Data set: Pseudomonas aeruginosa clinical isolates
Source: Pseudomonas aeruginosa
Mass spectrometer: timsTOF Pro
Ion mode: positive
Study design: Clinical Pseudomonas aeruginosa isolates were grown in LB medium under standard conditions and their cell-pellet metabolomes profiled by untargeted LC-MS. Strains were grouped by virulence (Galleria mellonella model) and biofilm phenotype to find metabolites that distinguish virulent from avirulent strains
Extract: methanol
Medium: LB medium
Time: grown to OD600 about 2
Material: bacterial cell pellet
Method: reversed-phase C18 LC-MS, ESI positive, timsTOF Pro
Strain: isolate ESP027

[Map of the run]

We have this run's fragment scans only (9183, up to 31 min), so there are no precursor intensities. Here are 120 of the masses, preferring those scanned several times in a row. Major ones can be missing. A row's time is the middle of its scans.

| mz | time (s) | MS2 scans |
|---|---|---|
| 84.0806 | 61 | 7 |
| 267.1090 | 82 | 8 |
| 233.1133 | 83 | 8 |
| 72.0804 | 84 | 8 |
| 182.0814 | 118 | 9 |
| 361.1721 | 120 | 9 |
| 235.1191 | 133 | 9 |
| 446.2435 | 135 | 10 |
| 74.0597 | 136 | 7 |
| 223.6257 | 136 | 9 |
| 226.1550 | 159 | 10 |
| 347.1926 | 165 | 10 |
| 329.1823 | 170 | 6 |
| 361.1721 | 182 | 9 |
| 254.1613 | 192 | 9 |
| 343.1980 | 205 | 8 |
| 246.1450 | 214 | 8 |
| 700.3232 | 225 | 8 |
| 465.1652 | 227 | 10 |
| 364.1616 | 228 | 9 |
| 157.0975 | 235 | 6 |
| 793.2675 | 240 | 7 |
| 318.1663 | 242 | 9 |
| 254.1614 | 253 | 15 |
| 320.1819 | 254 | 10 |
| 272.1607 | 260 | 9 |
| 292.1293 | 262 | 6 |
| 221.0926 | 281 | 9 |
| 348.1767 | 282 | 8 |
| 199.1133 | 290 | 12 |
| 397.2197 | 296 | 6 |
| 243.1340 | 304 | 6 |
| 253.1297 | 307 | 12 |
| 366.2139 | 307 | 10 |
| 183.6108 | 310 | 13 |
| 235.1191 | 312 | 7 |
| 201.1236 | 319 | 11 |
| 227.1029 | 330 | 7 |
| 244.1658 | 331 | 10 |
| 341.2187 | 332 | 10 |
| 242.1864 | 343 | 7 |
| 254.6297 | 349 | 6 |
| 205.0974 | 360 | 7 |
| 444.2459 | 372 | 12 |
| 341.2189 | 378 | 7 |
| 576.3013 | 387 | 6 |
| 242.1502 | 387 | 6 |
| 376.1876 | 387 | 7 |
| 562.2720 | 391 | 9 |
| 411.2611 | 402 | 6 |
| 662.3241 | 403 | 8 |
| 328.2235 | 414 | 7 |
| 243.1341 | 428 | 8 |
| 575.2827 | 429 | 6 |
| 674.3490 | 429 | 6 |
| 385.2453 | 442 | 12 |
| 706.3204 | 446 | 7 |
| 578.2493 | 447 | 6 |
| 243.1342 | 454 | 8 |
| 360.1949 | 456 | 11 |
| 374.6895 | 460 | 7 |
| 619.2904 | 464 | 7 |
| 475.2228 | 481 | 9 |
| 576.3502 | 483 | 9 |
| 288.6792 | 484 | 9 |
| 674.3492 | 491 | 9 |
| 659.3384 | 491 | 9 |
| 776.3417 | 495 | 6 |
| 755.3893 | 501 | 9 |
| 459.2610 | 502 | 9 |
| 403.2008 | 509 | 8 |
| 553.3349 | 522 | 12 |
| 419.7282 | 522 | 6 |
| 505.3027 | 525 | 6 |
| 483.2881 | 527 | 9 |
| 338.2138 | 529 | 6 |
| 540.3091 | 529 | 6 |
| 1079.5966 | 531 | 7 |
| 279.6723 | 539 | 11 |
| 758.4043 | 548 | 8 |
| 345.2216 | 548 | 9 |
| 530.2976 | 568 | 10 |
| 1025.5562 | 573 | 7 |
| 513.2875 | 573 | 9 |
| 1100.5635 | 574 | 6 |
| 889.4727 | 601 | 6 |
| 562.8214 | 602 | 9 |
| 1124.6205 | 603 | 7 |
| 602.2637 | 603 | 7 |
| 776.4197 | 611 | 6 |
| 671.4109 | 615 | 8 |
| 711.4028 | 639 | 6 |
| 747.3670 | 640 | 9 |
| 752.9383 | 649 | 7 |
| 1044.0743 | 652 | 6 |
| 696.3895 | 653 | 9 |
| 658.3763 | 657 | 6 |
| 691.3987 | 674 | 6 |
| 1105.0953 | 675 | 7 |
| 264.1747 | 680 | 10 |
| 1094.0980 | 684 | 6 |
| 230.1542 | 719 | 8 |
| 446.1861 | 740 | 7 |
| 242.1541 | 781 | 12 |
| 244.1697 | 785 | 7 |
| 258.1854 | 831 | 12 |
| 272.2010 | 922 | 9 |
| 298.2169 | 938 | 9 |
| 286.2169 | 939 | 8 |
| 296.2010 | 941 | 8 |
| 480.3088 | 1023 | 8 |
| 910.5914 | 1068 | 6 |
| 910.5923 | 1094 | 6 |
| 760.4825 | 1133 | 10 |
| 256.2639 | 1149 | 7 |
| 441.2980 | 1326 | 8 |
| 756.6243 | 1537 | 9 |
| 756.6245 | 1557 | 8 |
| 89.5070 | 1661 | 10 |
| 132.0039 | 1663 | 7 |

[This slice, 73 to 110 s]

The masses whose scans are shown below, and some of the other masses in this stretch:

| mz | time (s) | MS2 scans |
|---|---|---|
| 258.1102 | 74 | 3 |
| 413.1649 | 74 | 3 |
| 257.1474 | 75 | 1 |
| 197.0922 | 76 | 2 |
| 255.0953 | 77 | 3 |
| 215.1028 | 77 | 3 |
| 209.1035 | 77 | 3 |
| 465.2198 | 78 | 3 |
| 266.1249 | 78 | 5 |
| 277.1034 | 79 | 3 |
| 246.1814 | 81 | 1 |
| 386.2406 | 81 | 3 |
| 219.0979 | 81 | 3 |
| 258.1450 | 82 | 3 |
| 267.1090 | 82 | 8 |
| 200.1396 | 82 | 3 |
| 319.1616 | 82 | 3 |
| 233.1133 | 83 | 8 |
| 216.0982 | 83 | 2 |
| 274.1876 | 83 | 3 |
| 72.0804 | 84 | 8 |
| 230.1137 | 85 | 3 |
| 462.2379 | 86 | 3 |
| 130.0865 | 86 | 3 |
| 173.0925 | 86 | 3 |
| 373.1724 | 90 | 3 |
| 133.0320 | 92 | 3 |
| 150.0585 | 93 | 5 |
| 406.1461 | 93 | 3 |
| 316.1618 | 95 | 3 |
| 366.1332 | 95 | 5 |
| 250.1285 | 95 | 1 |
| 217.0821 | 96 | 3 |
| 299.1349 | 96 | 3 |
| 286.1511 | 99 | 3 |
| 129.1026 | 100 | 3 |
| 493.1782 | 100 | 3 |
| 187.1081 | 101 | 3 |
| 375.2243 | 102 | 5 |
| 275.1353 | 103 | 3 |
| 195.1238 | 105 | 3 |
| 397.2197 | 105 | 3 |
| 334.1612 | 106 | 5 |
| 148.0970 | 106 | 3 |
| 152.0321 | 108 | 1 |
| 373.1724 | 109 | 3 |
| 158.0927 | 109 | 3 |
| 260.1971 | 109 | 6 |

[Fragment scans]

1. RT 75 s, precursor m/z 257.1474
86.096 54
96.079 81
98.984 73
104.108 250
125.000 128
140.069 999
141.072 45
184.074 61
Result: Composition C10H22N2NaO4+; not identified further. Estimated probability 0.93. Likely class: Carboxylic acids and derivatives.
Peak assignments: 86.096: C5H12N+; 96.079: C4H11NNa+; 104.108: C5H14NO+; 140.069: C5H11NNaO2+

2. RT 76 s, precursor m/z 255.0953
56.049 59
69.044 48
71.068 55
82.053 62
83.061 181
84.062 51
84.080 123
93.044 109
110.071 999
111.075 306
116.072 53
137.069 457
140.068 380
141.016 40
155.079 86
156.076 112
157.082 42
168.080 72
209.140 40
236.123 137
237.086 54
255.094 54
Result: Composition C9H16N2NaO5+; not identified further. This ion alone may not settle the call.

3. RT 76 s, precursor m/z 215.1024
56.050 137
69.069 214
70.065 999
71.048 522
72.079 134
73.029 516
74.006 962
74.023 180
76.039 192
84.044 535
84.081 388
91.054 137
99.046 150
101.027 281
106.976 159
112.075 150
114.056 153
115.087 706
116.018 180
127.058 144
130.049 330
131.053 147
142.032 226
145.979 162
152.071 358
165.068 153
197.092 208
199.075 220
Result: Ion C9H15N2O4+, likely [M+H]+ of C9H14N2O4; structure open. Estimated probability 0.74. Likely class: Carboxylic acids and derivatives.
Candidates, with the chance of each: N2-Succinyl-ornithine, NCCCC(NC(=O)CCC(=O)O)C(=O)O as [M+H-H2O]+ 0.14; 4-(2-carbamoylpyrrolidin-1-yl)-4-oxobutanoic acid, NC(=O)C1CCCN1C(=O)CCC(=O)O as [M+H]+ 0.04; something else 0.82
Peak assignments: 56.050: C3H6N+; 70.065: C4H8N+; 73.029: C3H5O2+; 74.023: C2H4NO2+; 76.039: C2H6NO2+; 84.044: C4H6NO+; 84.081: C5H10N+; 91.054: C7H7+; 112.075: C6H10NO+; 114.056: C5H8NO2+; 115.087: C5H11N2O+; 130.049: C5H8NO3+; 152.071: C8H10NO2+; 197.092: C9H13N2O3+

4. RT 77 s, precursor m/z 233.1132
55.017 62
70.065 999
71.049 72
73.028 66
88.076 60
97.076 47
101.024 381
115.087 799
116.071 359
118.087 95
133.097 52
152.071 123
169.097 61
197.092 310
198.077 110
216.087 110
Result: Composition C9H17N2O5+; not identified further. Estimated probability 1.00. Likely class: Carboxylic acids and derivatives.
Peak assignments: 55.017: C3H3O+; 70.065: C4H8N+; 71.049: C4H7O+; 73.028: C3H5O2+; 88.076: C4H10NO+; 97.076: C5H9N2+; 101.024: C4H5O3+; 115.087: C5H11N2O+; 116.071: C5H10NO2+; 118.087: C5H12NO2+; 133.097: C5H13N2O2+; 152.071: C8H10NO2+; 169.097: C8H13N2O2+; 197.092: C9H13N2O3+; 198.077: C9H12NO4+; 216.087: C9H14NO5+

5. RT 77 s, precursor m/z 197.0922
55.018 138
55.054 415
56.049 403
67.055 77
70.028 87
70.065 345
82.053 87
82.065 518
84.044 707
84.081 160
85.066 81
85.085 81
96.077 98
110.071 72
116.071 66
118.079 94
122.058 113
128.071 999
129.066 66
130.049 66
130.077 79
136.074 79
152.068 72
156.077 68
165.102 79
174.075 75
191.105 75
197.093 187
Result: Comes out with scan 3, and the two masses fit one molecule, C9H14N2O4, as [M+H]+ there and [M+H-H2O]+ here. So this ion is probably C9H13N2O3+.
Peak assignments: 55.018: C3H3O+; 55.054: C4H7+; 56.049: C3H6N+; 67.055: C5H7+; 70.028: C3H4NO+; 70.065: C4H8N+; 82.065: C5H8N+; 84.044: C4H6NO+; 84.081: C5H10N+; 85.066: C5H9O+; 116.071: C5H10NO2+; 128.071: C6H10NO2+; 129.066: C5H9N2O2+; 197.093: C9H13N2O3+ (precursor)

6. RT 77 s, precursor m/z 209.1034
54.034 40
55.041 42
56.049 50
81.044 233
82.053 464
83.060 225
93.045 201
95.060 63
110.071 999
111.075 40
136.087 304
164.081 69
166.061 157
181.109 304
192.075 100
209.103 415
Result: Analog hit: Cyclo(his-pro) | O=C1NC(Cc2cnc[nH]2)C(=O)N2CCCC12 | [M+H]+ | delta -26.0157 | -C2H2. That gives C9H12N4O2 ([M+H]+). Reads as C2H2 fewer. The link is tentative.
Peak assignments: 54.034: C3H4N+; 56.049: C3H6N+; 81.044: C4H5N2+; 83.060: C4H7N2+; 93.045: C5H5N2+; 95.060: C5H7N2+; 110.071: C5H8N3+; 136.087: C7H10N3+; 164.081: C8H10N3O+; 166.061: C7H8N3O2+; 181.109: C8H13N4O+; 209.103: C9H13N4O2+ (precursor)

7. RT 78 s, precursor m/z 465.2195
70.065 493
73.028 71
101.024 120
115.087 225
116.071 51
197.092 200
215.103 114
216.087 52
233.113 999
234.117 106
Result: Tentatively N2-Succinyl-ornithine, NCCCC(NC(=O)CCC(=O)O)C(=O)O (C9H16N2O5, [2M+H]+). This ion alone may not settle the call. Estimated probability 0.69.
Peak assignments: 70.065: C4H8N+; 73.028: C3H5O2+; 101.024: C4H5O3+; 115.087: C5H11N2O+; 116.071: C5H10NO2+; 197.092: C9H13N2O3+; 215.103: C9H15N2O4+; 216.087: C9H14NO5+; 233.113: C9H17N2O5+

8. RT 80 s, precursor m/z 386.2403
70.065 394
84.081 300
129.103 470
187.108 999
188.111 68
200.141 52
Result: Ion C17H32N5O5+, likely [M+H]+ of C17H31N5O5; structure open. Estimated probability 0.99. Likely class: Polypeptides.
Candidates for C17H31N5O5 [M+H]+, with the chance of each: CC(NC(=O)C1CCCN1C(=O)C(C)NC(=O)C(N)CCCCN)C(=O)O (in silico) 0.14; CC(N)C(=O)NC(CCCCN)C(=O)N1CCCC1C(=O)NC(C)C(=O)O (in silico) 0.03; something else 0.83
Peak assignments: 70.065: C4H8N+; 84.081: C5H10N+; 129.103: C6H13N2O+; 187.108: C8H15N2O3+

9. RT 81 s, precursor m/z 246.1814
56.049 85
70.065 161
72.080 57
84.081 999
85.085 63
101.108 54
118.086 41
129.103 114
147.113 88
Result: Ion C11H24N3O3+, likely [M+H]+ of C11H23N3O3; structure open. Estimated probability 0.97. Likely class: Carboxylic acids and derivatives.
Peak assignments: 56.049: C3H6N+; 70.065: C4H8N+; 72.080: C4H10N+; 84.081: C5H10N+; 101.108: C5H13N2+; 118.086: C5H12NO2+; 129.103: C6H13N2O+; 147.113: C6H15N2O2+

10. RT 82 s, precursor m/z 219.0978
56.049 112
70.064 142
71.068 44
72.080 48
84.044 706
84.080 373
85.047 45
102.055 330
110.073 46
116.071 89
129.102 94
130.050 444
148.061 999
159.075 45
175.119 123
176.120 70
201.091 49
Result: Tentatively Alanine glutamate, CC(N)C(=O)NC(CCC(=O)O)C(=O)O or a related isomer (C8H14N2O5, [M+H]+). Estimated probability 0.70. Likely class: Carboxylic acids and derivatives.
Peak assignments: 56.049: C3H6N+; 72.080: C4H10N+; 84.044: C4H6NO+; 84.080: C5H10N+; 102.055: C4H8NO2+; 116.071: C5H10NO2+; 129.102: C6H13N2O+; 130.050: C5H8NO3+; 148.061: C5H10NO4+

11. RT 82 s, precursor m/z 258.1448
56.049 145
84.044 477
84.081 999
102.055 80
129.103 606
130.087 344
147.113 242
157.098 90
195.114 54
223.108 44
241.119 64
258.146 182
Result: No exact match. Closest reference: a known compound, NC(CCCCNC(=O)CCC(N)C(=O)O)C(=O)O ([M+H]+ 276.1554), shifted by -18.0106 (-H2O). That gives C11H20N3O4+. Treat the relationship as a lead only.
Peak assignments: 56.049: C3H6N+; 84.044: C4H6NO+; 84.081: C5H10N+; 102.055: C4H8NO2+; 129.103: C6H13N2O+; 130.087: C6H12NO2+; 147.113: C6H15N2O2+; 195.114: C10H15N2O2+; 241.119: C11H17N2O4+; 258.146: C11H20N3O4+ (precursor)

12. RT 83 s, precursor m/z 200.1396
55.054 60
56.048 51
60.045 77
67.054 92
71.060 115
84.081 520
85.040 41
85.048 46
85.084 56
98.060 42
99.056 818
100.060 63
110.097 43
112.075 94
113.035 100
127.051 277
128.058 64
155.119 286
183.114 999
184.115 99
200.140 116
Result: Composition C9H18N3O2+; not identified further. Estimated probability 0.99. Likely class: Carboxylic acids and derivatives.
Candidates for C9H17N3O2 [M+H]+, with the chance of each: 3-(4-aminobutyl)-6-methylpiperazine-2,5-dione, CC1NC(=O)C(CCCCN)NC1=O 0.27; something else 0.73
Peak assignments: 55.054: C4H7+; 60.045: C2H6NO+; 67.054: C5H7+; 71.060: C3H7N2+; 84.081: C5H10N+; 85.040: C3H5N2O+; 98.060: C5H8NO+; 99.056: C4H7N2O+; 110.097: C7H12N+; 112.075: C6H10NO+; 113.035: C4H5N2O2+; 127.051: C5H7N2O2+; 155.119: C8H15N2O+; 183.114: C9H15N2O2+; 200.140: C9H18N3O2+ (precursor)

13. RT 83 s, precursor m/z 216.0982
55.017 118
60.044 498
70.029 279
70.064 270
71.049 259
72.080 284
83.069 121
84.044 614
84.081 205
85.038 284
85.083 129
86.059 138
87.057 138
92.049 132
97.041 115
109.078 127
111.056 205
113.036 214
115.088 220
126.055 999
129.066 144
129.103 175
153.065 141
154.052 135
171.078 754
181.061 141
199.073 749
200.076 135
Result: Composition C8H14N3O4+; not identified further. Estimated probability 0.99.
Peak assignments: 55.017: C3H3O+; 60.044: C2H6NO+; 70.029: C3H4NO+; 71.049: C4H7O+; 84.044: C4H6NO+; 84.081: C5H10N+; 92.049: C6H6N+; 111.056: C5H7N2O+; 126.055: C6H8NO2+; 129.066: C5H9N2O2+; 129.103: C6H13N2O+; 153.065: C7H9N2O2+; 181.061: C8H9N2O3+

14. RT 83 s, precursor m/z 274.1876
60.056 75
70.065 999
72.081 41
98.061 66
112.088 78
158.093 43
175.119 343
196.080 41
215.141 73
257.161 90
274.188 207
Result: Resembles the [M+H]+ spectrum of 2-(2-amino-5-carbamimidamidopentanamido)-3-methylpentanoic acid (CCC(C)C(NC(=O)C(N)CCCN=C(N)N)C(=O)O, m/z 288.2030); the precursor differs by -CH2. Formula C11H23N5O3, [M+H]+. Likely change: one CH2 fewer (demethylated form or lower homolog). The formula is firmer than the structure.
Peak assignments: 70.065: C4H8N+; 72.081: C4H10N+; 98.061: C5H8NO+; 112.088: C5H10N3+; 158.093: C6H12N3O2+; 175.119: C6H15N4O2+; 257.161: C11H21N4O3+; 274.188: C11H24N5O3+ (precursor)

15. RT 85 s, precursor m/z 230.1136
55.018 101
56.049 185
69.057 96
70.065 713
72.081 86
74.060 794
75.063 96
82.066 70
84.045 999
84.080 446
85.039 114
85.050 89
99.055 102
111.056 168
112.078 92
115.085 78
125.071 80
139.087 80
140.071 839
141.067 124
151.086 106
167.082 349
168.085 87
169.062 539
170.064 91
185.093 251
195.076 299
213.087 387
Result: Composition C9H16N3O4+; not identified further. Estimated probability 0.96.
Peak assignments: 55.018: C3H3O+; 56.049: C3H6N+; 70.065: C4H8N+; 72.081: C4H10N+; 74.060: C3H8NO+; 82.066: C5H8N+; 84.045: C4H6NO+; 85.039: C3H5N2O+; 99.055: C4H7N2O+; 111.056: C5H7N2O+; 125.071: C6H9N2O+; 139.087: C7H11N2O+; 140.071: C7H10NO2+; 167.082: C8H11N2O2+; 169.062: C7H9N2O3+; 185.093: C8H13N2O3+; 195.076: C9H11N2O3+; 213.087: C9H13N2O4+

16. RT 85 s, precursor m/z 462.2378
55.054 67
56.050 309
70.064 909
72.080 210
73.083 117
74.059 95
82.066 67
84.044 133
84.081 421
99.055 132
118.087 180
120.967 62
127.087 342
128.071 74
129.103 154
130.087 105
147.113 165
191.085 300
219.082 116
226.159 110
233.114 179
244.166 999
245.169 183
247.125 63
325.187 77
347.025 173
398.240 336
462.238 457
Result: Ion C19H36N5O6S+, likely [M+H]+ of C19H35N5O6S; structure open. Estimated probability 0.92. Likely class: Polypeptides.
Candidates for C19H35N5O6S [M+H]+, with the chance of each: CC(NC(=O)C(N)CCS(C)=O)C(=O)N1CCCC1C(=O)NC(CCCCN)C(=O)O (in silico) 0.13; something else 0.87
Peak assignments: 55.054: C4H7+; 56.050: C3H6N+; 70.064: C4H8N+; 72.080: C4H10N+; 82.066: C5H8N+; 84.044: C4H6NO+; 84.081: C5H10N+; 99.055: C4H7N2O+; 118.087: C5H12NO2+; 127.087: C6H11N2O+; 128.071: C6H10NO2+; 129.103: C6H13N2O+; 130.087: C6H12NO2+; 147.113: C6H15N2O2+; 191.085: C7H15N2O2S+; 219.082: C16H11O+; 226.159: C16H20N+; 233.114: C9H17N2O5+; 244.166: C11H22N3O3+; 325.187: C15H25N4O4+; 398.240: C18H32N5O5+; 462.238: C19H36N5O6S+ (precursor)

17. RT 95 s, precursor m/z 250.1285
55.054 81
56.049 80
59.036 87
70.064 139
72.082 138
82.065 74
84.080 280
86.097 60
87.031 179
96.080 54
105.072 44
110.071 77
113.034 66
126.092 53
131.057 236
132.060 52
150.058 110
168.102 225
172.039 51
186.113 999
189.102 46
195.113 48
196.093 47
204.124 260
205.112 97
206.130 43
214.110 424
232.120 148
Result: Ion C10H20NO6+, likely [M+H]+ of C10H19NO6; structure open. Estimated probability 0.84.
Candidates for C10H19NO6 [M+H]+, with the chance of each: CC(C)C(NCC(=O)C(O)C(O)CO)C(=O)O 0.09; CC(C)C(NCC1(O)OCC(O)C1O)C(=O)O (in silico) 0.06; something else 0.85
Peak assignments: 55.054: C4H7+; 56.049: C3H6N+; 72.082: C4H10N+; 82.065: C5H8N+; 84.080: C5H10N+; 86.097: C5H12N+; 96.080: C6H10N+; 126.092: C7H12NO+; 168.102: C9H14NO2+; 186.113: C9H16NO3+; 204.124: C9H18NO4+

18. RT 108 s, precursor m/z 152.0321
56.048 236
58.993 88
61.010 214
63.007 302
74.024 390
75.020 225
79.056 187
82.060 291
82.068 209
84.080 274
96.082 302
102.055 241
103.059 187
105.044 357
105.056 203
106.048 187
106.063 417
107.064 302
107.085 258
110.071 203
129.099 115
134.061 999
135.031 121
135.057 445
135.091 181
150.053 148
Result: Composition C5H7NNaO3+; not identified further. This ion alone may not settle the call. Some main peaks are unassigned, so the spectrum may be mixed.

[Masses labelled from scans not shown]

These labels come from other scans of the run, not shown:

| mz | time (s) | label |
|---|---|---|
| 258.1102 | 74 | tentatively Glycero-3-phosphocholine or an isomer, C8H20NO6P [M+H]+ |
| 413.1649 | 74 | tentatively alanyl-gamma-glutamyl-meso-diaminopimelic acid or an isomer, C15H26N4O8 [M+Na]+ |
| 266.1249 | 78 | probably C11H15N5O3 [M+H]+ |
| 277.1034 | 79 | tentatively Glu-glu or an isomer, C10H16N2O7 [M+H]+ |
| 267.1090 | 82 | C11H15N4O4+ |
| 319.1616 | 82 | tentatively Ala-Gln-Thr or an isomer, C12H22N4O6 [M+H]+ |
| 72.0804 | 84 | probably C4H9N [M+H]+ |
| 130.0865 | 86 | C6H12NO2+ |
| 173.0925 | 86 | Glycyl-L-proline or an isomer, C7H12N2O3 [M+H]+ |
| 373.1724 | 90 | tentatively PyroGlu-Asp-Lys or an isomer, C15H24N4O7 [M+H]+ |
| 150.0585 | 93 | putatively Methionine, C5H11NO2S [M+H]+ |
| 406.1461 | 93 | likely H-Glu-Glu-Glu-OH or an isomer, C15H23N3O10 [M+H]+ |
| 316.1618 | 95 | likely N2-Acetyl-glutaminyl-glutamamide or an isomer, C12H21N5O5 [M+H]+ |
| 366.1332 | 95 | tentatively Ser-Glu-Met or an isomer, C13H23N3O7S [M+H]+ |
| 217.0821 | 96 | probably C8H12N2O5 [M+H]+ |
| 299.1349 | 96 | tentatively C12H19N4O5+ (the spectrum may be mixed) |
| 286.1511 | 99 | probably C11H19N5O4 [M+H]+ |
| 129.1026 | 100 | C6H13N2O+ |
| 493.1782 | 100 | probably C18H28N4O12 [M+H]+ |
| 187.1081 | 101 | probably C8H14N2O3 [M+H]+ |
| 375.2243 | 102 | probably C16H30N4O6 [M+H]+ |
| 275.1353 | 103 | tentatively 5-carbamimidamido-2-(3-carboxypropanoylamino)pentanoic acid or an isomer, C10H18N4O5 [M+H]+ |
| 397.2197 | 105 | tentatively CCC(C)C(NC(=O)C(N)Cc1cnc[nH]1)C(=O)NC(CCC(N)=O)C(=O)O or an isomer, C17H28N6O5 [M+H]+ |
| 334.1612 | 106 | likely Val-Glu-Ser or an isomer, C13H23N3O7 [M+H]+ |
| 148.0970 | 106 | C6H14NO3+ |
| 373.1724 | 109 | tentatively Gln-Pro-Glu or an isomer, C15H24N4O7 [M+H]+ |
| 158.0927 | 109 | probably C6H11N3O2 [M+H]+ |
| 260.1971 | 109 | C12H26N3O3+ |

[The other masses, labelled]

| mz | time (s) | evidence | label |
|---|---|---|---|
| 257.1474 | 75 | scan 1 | C10H22N2NaO4+ |
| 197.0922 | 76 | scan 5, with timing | probably [M+H-2H2O]+ of the molecule that gives 465.2198 (tentatively N2-Succinyl-ornithine) |
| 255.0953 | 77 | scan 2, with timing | probably [M+Na]+ of the molecule that gives 465.2198 (tentatively N2-Succinyl-ornithine) |
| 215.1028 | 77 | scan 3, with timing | probably [M+H-H2O]+ of the molecule that gives 465.2198 (tentatively N2-Succinyl-ornithine) |
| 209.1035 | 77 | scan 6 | probably C9H12N4O2 [M+H]+ |
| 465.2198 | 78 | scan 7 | tentatively N2-Succinyl-ornithine, C9H16N2O5 [2M+H]+ |
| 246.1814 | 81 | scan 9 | probably C11H23N3O3 [M+H]+ |
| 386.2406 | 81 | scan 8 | probably C17H31N5O5 [M+H]+ |
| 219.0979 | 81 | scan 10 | tentatively Alanine glutamate or an isomer, C8H14N2O5 [M+H]+ |
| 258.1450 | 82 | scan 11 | C11H20N3O4+ |
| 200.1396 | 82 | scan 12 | C9H18N3O2+ |
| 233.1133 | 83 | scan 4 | C9H17N2O5+ |
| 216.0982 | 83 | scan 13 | C8H14N3O4+ |
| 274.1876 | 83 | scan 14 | probably C11H23N5O3 [M+H]+ |
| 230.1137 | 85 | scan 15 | C9H16N3O4+ |
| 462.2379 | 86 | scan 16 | probably C19H35N5O6S [M+H]+ |
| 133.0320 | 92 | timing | probably [M+H-NH3]+ of the molecule that gives 150.0585 (putatively Methionine) |
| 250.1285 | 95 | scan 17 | probably C10H19NO6 [M+H]+ |
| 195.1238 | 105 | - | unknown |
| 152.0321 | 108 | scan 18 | probably C5H7NNaO3+ (the spectrum may be mixed) |

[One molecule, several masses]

- At 78 s, 4 masses probably come from one molecule, tentatively N2-Succinyl-ornithine (C9H16N2O5): 465.2198 [2M+H]+, 255.0953 [M+Na]+, 215.1028 [M+H-H2O]+ and 197.0922 [M+H-2H2O]+.
- At 93 s, 2 masses probably come from one molecule, putatively Methionine (C5H11NO2S): 150.0585 [M+H]+ and 133.0320 [M+H-NH3]+.